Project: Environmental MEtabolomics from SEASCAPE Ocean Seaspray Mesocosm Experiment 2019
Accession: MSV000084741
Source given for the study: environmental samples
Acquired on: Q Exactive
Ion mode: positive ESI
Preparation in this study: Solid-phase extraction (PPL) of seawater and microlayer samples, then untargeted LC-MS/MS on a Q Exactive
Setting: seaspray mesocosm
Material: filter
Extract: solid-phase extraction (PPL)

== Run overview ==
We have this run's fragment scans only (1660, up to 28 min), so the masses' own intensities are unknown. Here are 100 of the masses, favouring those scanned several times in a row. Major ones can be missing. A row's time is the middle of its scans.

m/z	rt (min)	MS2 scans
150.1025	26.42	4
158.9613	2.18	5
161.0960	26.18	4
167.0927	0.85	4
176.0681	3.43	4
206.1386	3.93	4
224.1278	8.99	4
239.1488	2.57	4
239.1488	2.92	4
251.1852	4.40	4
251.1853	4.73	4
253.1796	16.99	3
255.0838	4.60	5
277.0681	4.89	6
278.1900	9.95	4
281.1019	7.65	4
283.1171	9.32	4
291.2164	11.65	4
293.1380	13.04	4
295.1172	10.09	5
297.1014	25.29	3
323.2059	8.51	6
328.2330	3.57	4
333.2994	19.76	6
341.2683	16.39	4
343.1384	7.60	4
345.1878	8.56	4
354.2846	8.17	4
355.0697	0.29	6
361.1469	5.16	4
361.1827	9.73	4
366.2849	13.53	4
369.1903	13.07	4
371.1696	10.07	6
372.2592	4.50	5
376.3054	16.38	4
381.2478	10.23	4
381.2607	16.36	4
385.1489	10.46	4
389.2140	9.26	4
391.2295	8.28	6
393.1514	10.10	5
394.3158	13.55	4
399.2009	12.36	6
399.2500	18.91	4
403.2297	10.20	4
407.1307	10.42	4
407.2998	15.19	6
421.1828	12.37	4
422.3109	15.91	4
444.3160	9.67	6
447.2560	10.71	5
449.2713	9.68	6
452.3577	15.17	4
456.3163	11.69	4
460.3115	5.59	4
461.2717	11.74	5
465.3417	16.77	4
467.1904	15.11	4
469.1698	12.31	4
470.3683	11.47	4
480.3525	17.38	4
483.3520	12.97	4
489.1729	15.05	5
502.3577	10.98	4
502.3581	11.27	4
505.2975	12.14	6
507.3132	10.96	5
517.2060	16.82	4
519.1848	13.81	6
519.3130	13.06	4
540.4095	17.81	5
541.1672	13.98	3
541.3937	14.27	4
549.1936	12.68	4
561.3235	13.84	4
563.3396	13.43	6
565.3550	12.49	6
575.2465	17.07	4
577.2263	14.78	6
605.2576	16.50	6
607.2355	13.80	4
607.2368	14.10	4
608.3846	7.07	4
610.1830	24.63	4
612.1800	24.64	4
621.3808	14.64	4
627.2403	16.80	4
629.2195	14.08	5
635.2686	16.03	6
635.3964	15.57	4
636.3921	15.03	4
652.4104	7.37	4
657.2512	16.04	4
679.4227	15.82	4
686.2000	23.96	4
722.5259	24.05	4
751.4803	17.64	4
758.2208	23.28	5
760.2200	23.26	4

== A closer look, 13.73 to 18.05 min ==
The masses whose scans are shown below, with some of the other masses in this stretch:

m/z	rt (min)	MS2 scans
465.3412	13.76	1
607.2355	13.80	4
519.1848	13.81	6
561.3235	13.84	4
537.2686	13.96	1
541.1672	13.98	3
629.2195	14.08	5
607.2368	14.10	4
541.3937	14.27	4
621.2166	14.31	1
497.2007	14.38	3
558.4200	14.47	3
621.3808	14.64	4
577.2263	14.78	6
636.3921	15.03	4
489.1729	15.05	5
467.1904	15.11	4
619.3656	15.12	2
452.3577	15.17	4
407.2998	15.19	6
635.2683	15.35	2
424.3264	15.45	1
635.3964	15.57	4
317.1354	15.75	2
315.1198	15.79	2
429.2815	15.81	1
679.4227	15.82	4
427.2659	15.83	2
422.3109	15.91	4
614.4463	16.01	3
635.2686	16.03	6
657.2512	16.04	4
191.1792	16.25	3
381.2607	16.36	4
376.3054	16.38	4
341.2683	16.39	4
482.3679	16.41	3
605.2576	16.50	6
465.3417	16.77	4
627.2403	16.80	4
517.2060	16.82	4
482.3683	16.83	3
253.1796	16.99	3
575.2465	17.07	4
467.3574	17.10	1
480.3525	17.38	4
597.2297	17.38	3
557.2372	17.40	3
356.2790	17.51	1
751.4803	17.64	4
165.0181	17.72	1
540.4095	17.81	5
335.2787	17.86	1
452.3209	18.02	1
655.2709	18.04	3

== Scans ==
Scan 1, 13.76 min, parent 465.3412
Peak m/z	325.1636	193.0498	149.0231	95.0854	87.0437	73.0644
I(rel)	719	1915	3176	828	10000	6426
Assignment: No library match. Formula: undetermined. Small ions: 95.0854 C7H11+, 87.0437 C4H7O2+, 73.0644 C4H9O+.

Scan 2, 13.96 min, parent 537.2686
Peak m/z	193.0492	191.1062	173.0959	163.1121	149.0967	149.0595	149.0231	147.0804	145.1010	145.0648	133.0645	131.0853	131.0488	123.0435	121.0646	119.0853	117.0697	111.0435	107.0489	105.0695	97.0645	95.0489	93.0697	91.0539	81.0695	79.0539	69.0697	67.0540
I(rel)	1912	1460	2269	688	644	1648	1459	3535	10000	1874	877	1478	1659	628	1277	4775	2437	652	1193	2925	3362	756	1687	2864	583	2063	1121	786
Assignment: Ion formula C28H41O10+; adduct and structure open. Estimated probability 0.97.
Peak formulas, by exact mass: 67.0540: C5H7+ | 69.0697: C5H9+ | 79.0539: C6H7+ | 81.0695: C6H9+ | 91.0539: C7H7+ | 93.0697: C7H9+ | 95.0489: C6H7O+ | 97.0645: C6H9O+ | 105.0695: C8H9+ | 107.0489: C7H7O+ | 111.0435: C6H7O2+ | 117.0697: C9H9+ | 119.0853: C9H11+ | 121.0646: C8H9O+ | 123.0435: C7H7O2+ | 131.0488: C9H7O+ | 131.0853: C10H11+ | 133.0645: C9H9O+ | 145.0648: C10H9O+ | 145.1010: C11H13+ | 147.0804: C10H11O+ | 149.0231: C8H5O3+ | 149.0595: C9H9O2+ | 149.0967: C10H13O+ | 163.1121: C11H15O+ | 173.0959: C12H13O+ | 191.1062: C12H15O2+ | 193.0492: C10H9O4+

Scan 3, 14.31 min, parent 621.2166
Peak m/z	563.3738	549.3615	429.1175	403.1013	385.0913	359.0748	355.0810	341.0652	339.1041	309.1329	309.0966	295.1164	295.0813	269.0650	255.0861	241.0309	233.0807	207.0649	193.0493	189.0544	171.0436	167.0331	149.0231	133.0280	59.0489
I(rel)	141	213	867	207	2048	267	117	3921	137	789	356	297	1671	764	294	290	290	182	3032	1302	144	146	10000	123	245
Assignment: Best ion formula, uncertain: C30H37O14+. Estimated probability 0.67.
Peak formulas, by exact mass: 149.0231: C8H5O3+ | 189.0544: C11H9O3+ | 193.0493: C10H9O4+ | 269.0650: C12H13O7+ | 295.0813: C14H15O7+ | 309.1329: C16H21O6+ | 341.0652: C18H13O7+ | 385.0913: C20H17O8+ | 429.1175: C22H21O9+

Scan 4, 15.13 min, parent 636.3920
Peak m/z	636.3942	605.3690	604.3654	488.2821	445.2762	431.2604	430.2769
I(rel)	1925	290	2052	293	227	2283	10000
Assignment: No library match. Formula: undetermined. Precursor loses CH4O to 604.3654.

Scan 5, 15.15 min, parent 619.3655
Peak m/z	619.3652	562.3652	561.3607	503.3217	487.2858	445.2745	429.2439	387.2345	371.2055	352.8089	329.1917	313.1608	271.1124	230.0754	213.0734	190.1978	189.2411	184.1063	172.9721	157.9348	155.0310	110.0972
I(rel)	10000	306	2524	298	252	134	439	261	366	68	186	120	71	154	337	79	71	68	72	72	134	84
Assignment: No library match. Formula: undetermined.

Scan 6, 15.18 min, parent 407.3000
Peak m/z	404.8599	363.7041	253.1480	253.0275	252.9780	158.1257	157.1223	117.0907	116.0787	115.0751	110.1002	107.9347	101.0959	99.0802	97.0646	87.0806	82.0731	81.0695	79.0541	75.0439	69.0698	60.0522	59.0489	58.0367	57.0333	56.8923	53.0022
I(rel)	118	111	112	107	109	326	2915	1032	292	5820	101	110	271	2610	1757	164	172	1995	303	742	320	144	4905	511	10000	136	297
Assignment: Tentatively C=CCOCC(C)OCC(C)OCC(C)OCC(C)OCC(C)OCC(C)O (C21H42O7, [M+H]+). Estimated probability 0.55. Class: Organooxygen compounds.
Peak formulas, by exact mass: 57.0333: C3H5O+ | 59.0489: C3H7O+ | 75.0439: C3H7O2+ | 81.0695: C6H9+ | 97.0646: C6H9O+ | 99.0802: C6H11O+ | 115.0751: C6H11O2+ | 117.0907: C6H13O2+ | 157.1223: C9H17O2+
Chance of each structure for C21H42O7 [M+H]+: 0.55 C=CCOCC(C)OCC(C)OCC(C)OCC(C)OCC(C)OCC(C)O | 0.45 none of these

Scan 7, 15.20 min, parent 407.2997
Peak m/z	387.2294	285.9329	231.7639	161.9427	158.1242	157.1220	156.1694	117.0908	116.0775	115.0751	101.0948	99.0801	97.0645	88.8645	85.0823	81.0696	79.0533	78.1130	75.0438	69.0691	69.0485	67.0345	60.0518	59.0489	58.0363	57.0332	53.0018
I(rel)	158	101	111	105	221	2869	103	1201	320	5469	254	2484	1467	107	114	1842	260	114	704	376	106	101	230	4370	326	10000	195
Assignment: Tentatively C=CCOCC(C)OCC(C)OCC(C)OCC(C)OCC(C)OCC(C)O (C21H42O7, [M+H]+). Estimated probability 0.55. Class: Organooxygen compounds.
Peak formulas, by exact mass: 57.0332: C3H5O+ | 59.0489: C3H7O+ | 75.0438: C3H7O2+ | 81.0696: C6H9+ | 97.0645: C6H9O+ | 99.0801: C6H11O+ | 115.0751: C6H11O2+ | 117.0908: C6H13O2+ | 157.1220: C9H17O2+
Chance of each structure for C21H42O7 [M+H]+: 0.55 C=CCOCC(C)OCC(C)OCC(C)OCC(C)OCC(C)OCC(C)O | 0.45 none of these

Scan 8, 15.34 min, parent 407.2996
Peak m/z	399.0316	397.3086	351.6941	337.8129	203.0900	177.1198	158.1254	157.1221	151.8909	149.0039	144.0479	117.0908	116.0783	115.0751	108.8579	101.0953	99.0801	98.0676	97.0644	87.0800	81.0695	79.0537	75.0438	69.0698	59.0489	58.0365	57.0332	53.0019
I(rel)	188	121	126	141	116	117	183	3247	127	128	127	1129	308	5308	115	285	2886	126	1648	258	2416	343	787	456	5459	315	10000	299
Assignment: Tentatively C=CCOCC(C)OCC(C)OCC(C)OCC(C)OCC(C)OCC(C)O (C21H42O7, [M+H]+). Estimated probability 0.55. Class: Organooxygen compounds.
Peak formulas, by exact mass: 57.0332: C3H5O+ | 59.0489: C3H7O+ | 69.0698: C5H9+ | 75.0438: C3H7O2+ | 81.0695: C6H9+ | 97.0644: C6H9O+ | 99.0801: C6H11O+ | 115.0751: C6H11O2+ | 117.0908: C6H13O2+ | 157.1221: C9H17O2+
Chance of each structure for C21H42O7 [M+H]+: 0.55 C=CCOCC(C)OCC(C)OCC(C)OCC(C)OCC(C)OCC(C)O | 0.45 none of these

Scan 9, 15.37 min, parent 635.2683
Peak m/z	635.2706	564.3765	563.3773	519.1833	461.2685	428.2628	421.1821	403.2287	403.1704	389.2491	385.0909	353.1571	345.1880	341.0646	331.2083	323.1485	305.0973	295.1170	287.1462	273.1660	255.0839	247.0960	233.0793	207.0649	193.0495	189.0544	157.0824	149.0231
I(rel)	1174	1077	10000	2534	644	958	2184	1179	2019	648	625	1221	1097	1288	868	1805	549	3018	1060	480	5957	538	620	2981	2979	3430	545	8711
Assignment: Ion formula C32H43O13+; adduct and structure open. This ion alone may not settle the call.

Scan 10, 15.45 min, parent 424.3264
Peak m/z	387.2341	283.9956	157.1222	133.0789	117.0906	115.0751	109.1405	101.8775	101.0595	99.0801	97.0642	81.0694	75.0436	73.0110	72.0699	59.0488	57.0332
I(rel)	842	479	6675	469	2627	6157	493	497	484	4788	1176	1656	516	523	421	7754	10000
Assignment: Tentatively C=CCOCC(C)OCC(C)OCC(C)OCC(C)OCC(C)OCC(C)O (C21H42O7, [M+NH4]+). Estimated probability 0.62. Class: Organooxygen compounds.
Peak formulas, by exact mass: 57.0332: C3H5O+ | 59.0488: C3H7O+ | 75.0436: C3H7O2+ | 81.0694: C6H9+ | 97.0642: C6H9O+ | 99.0801: C6H11O+ | 101.0595: C5H9O2+ | 115.0751: C6H11O2+ | 117.0906: C6H13O2+ | 157.1222: C9H17O2+
Chance of each structure for C21H42O7 [M+NH4]+: 0.62 C=CCOCC(C)OCC(C)OCC(C)OCC(C)OCC(C)OCC(C)O | 0.03 C=CCOC(C)COC(C)COC(C)COC(C)COC(C)COC(C)CO (in silico) | 0.35 none of these

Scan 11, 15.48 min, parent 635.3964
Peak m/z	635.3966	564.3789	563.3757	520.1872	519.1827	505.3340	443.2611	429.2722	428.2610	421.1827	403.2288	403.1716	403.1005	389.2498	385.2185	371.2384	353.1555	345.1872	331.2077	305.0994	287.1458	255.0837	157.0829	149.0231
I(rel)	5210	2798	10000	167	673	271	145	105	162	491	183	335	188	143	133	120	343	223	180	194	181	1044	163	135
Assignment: C30H60NaO12+; most likely C30H60O12 as [M+Na]+. No structure assigned. A better scan would help confirm this. Estimated probability 0.89.
Peak formulas, by exact mass: 563.3757: C27H56NaO10+ | 635.3966: C30H60NaO12+ precursor

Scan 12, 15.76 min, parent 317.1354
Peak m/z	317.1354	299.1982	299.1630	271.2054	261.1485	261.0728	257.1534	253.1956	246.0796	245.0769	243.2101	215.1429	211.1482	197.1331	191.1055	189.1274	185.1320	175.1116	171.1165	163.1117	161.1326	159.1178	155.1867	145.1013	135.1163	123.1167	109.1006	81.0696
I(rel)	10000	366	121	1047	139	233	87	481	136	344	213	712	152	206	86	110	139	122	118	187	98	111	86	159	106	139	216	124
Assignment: Best ion formula, uncertain: C16H22NaO5+.

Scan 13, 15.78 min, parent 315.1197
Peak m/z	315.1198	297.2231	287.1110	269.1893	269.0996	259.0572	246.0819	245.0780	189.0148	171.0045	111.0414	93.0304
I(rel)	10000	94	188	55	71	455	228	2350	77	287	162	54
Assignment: C16H20NaO5+; most likely C16H20O5 as [M+Na]+. No structure assigned. Estimated probability 0.96. Class: Benzene and substituted derivatives.
Peak formulas, by exact mass: 111.0414: C4H8NaO2+ | 245.0780: C12H14NaO4+ | 259.0572: C12H12NaO5+ | 315.1198: C16H20NaO5+ precursor
Chance of each structure for C16H20O5 [M+Na]+: 0.08 CCCCOC(=O)c1ccccc1C(=O)OCC1(C)CO1 (in silico) | 0.07 2-O-butanoyl 1-O-butyl benzene-1,2-dicarboxylate, CCCCOC(=O)c1ccccc1C(=O)OC(=O)CCC | 0.85 none of these

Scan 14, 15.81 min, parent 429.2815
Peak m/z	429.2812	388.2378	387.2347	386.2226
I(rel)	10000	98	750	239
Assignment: C21H42NaO7+; most likely C21H42O7 as [M+Na]+. No structure assigned. Estimated probability 0.87. Class: Organooxygen compounds. This ion alone may not settle the call.
Peak formulas, by exact mass: 387.2347: C18H36NaO7+ | 429.2812: C21H42NaO7+ precursor

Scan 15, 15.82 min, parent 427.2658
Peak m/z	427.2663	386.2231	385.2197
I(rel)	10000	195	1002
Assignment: C21H40NaO7+; most likely C21H40O7 as [M+Na]+. No structure assigned. This ion alone may not settle the call. Estimated probability 0.86.
Peak formulas, by exact mass: 385.2197: C18H34NaO7+ | 427.2663: C21H40NaO7+ precursor

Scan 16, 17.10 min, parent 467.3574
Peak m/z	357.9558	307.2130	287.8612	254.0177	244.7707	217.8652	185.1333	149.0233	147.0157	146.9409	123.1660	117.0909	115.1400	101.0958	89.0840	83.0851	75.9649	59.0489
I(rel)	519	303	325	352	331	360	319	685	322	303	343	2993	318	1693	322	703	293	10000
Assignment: Ion formula C24H51O8+; adduct and structure open. This ion alone may not settle the call. Estimated probability 0.93.
Peak formulas, by exact mass: 59.0489: C3H7O+ | 83.0851: C6H11+ | 101.0958: C6H13O+ | 117.0909: C6H13O2+

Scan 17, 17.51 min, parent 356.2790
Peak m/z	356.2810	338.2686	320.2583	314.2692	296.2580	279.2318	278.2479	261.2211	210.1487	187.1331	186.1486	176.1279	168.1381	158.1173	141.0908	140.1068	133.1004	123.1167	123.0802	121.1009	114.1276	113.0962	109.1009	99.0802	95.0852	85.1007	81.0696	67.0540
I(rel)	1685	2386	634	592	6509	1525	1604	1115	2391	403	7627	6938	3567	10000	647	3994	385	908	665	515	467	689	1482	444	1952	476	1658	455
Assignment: Ion formula C20H38NO4+; adduct and structure open. A better scan would help confirm this. Estimated probability 0.96.
Peak formulas, by exact mass: 67.0540: C5H7+ | 81.0696: C6H9+ | 85.1007: C6H13+ | 95.0852: C7H11+ | 99.0802: C6H11O+ | 109.1009: C8H13+ | 113.0962: C7H13O+ | 114.1276: C7H16N+ | 121.1009: C9H13+ | 123.0802: C8H11O+ | 123.1167: C9H15+ | 140.1068: C8H14NO+ | 141.0908: C8H13O2+ | 158.1173: C8H16NO2+ | 168.1381: C10H18NO+ | 176.1279: C8H18NO3+ | 186.1486: C10H20NO2+ | 187.1331: C10H19O3+ | 210.1487: C12H20NO2+ | 261.2211: C18H29O+ | 278.2479: C18H32NO+ | 279.2318: C18H31O2+ | 296.2580: C18H34NO2+ | 314.2692: C18H36NO3+ | 320.2583: C20H34NO2+ | 338.2686: C20H36NO3+ | 356.2810: C20H38NO4+ precursor

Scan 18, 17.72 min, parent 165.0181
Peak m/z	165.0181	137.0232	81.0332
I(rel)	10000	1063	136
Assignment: Ion formula C8H5O4+; adduct and structure open. Estimated probability 0.99.
Peak formulas, by exact mass: 81.0332: C5H5O+ | 137.0232: C7H5O3+ | 165.0181: C8H5O4+ precursor
Chance of each structure: 0.06 O=C1Oc2cccc(O)c2C1=O as [M+H]+ (in silico) | 0.06 6-hydroxy-1-benzofuran-2,3-dione, O=C1Oc2cc(O)ccc2C1=O as [M+H]+ | 0.06 2,5-dihydroxybicyclo[4.2.0]octa-1,3,5-triene-7,8-dione, O=c1c(=O)c2c(O)ccc(O)c12 as [M+H]+ | 0.05 2-formyl-4,6-dihydroxybenzoic acid, O=Cc1cc(O)cc(O)c1C(=O)O as [M+H-H2O]+ | 0.77 none of these

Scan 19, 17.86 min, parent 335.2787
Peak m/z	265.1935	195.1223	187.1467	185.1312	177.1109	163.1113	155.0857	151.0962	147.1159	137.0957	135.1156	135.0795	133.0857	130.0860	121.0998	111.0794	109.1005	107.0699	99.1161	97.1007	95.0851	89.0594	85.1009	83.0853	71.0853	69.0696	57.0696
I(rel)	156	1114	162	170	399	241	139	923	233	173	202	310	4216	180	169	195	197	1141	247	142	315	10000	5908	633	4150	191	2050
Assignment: C18H39O5+; most likely C18H38O5 as [M+H]+. No structure assigned. Estimated probability 0.98. Class: Organooxygen compounds.
Peak formulas, by exact mass: 57.0696: C4H9+ | 71.0853: C5H11+ | 83.0853: C6H11+ | 85.1009: C6H13+ | 107.0699: C4H11O3+ | 151.0962: C6H15O4+ | 195.1223: C8H19O5+
Chance of each structure for C18H38O5 [M+H]+: 0.53 2-[2-[2-(2-decoxyethoxy)ethoxy]ethoxy]ethanol, CCCCCCCCCCOCCOCCOCCOCCO | 0.47 none of these

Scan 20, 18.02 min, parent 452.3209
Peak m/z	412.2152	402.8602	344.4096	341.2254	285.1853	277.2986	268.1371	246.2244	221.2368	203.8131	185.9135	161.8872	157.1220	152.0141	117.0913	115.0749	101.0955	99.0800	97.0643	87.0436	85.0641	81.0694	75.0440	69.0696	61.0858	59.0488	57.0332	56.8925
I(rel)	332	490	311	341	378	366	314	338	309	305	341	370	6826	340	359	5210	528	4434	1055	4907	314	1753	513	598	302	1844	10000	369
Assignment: C22H46NO8+; most likely C22H42O8 as [M+NH4]+. No structure assigned. Estimated probability 0.95.
Peak formulas, by exact mass: 57.0332: C3H5O+ | 59.0488: C3H7O+ | 69.0696: C5H9+ | 75.0440: C3H7O2+ | 81.0694: C6H9+ | 87.0436: C4H7O2+ | 97.0643: C6H9O+ | 99.0800: C6H11O+ | 101.0955: C6H13O+ | 115.0749: C6H11O2+ | 157.1220: C9H17O2+

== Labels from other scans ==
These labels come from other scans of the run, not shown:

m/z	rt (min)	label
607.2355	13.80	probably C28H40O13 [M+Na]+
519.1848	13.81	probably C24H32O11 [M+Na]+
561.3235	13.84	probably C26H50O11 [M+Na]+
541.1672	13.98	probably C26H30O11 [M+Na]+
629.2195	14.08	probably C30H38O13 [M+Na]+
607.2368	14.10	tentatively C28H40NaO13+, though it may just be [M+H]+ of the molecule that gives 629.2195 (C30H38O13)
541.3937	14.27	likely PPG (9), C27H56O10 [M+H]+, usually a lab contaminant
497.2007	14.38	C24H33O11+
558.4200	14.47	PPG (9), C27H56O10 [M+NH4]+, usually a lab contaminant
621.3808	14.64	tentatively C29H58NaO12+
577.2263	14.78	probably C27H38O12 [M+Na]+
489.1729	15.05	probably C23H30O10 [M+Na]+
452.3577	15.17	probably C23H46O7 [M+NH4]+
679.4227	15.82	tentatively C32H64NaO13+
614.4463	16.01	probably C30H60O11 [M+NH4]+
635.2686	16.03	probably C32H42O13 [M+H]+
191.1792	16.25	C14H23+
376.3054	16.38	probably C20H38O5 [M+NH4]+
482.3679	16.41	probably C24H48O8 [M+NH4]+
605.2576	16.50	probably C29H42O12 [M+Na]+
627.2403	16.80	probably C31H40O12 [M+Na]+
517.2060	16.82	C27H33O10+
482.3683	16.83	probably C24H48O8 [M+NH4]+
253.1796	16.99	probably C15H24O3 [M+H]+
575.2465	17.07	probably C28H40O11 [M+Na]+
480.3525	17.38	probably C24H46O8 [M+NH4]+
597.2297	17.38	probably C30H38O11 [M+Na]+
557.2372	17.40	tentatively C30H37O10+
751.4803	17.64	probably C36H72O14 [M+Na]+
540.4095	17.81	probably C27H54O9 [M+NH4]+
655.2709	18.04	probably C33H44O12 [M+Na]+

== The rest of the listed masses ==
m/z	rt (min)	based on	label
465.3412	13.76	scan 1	unlabelled
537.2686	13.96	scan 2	C28H41O10+
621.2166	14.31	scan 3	tentatively C30H37O14+
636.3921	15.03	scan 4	unlabelled
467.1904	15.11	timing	probably [M+H]+ of the molecule that gives 489.1729 (C23H30O10)
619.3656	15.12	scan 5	unlabelled
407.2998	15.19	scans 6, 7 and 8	tentatively C=CCOCC(C)OCC(C)OCC(C)OCC(C)OCC(C)OCC(C)O, C21H42O7 [M+H]+, usually a lab contaminant
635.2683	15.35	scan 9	probably C32H43O13+
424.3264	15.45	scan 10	tentatively C=CCOCC(C)OCC(C)OCC(C)OCC(C)OCC(C)OCC(C)O, C21H42O7 [M+NH4]+, usually a lab contaminant
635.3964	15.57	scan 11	probably C30H60O12 [M+Na]+
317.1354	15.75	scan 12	tentatively C16H22NaO5+
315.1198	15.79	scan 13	probably C16H20O5 [M+Na]+
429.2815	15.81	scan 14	probably C21H42O7 [M+Na]+
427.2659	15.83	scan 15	probably C21H40O7 [M+Na]+
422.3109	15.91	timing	probably [M+NH4]+ of the molecule that gives 427.2659 (C21H40O7)
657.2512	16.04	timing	probably [M+Na]+ of the molecule that gives 635.2686 (C32H42O13)
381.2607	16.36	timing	probably [M+Na]+ of the molecule that gives 376.3054 (C20H38O5)
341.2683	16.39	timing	probably [M+H-H2O]+ of the molecule that gives 376.3054 (C20H38O5)
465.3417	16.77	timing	probably [M+H]+ of the molecule that gives 482.3683 (C24H48O8)
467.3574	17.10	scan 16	probably C24H51O8+
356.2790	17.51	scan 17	probably C20H38NO4+
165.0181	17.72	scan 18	C8H5O4+
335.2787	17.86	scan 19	probably C18H38O5 [M+H]+
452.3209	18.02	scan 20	probably C22H42O8 [M+NH4]+

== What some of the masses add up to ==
- At 15.05 min, 2 masses probably come from one molecule, C23H30O10: 489.1729 [M+Na]+ and 467.1904 [M+H]+.
- At 15.83 min, 2 masses probably come from one molecule, C21H40O7: 427.2659 [M+Na]+ and 422.3109 [M+NH4]+.
- At 16.03 min, 2 masses probably come from one molecule, C32H42O13: 635.2686 [M+H]+ and 657.2512 [M+Na]+.
- At 16.38 min, 3 masses probably come from one molecule, C20H38O5: 376.3054 [M+NH4]+, 381.2607 [M+Na]+ and 341.2683 [M+H-H2O]+.
- At 16.83 min, 2 masses probably come from one molecule, C24H48O8: 482.3683 [M+NH4]+ and 465.3417 [M+H]+.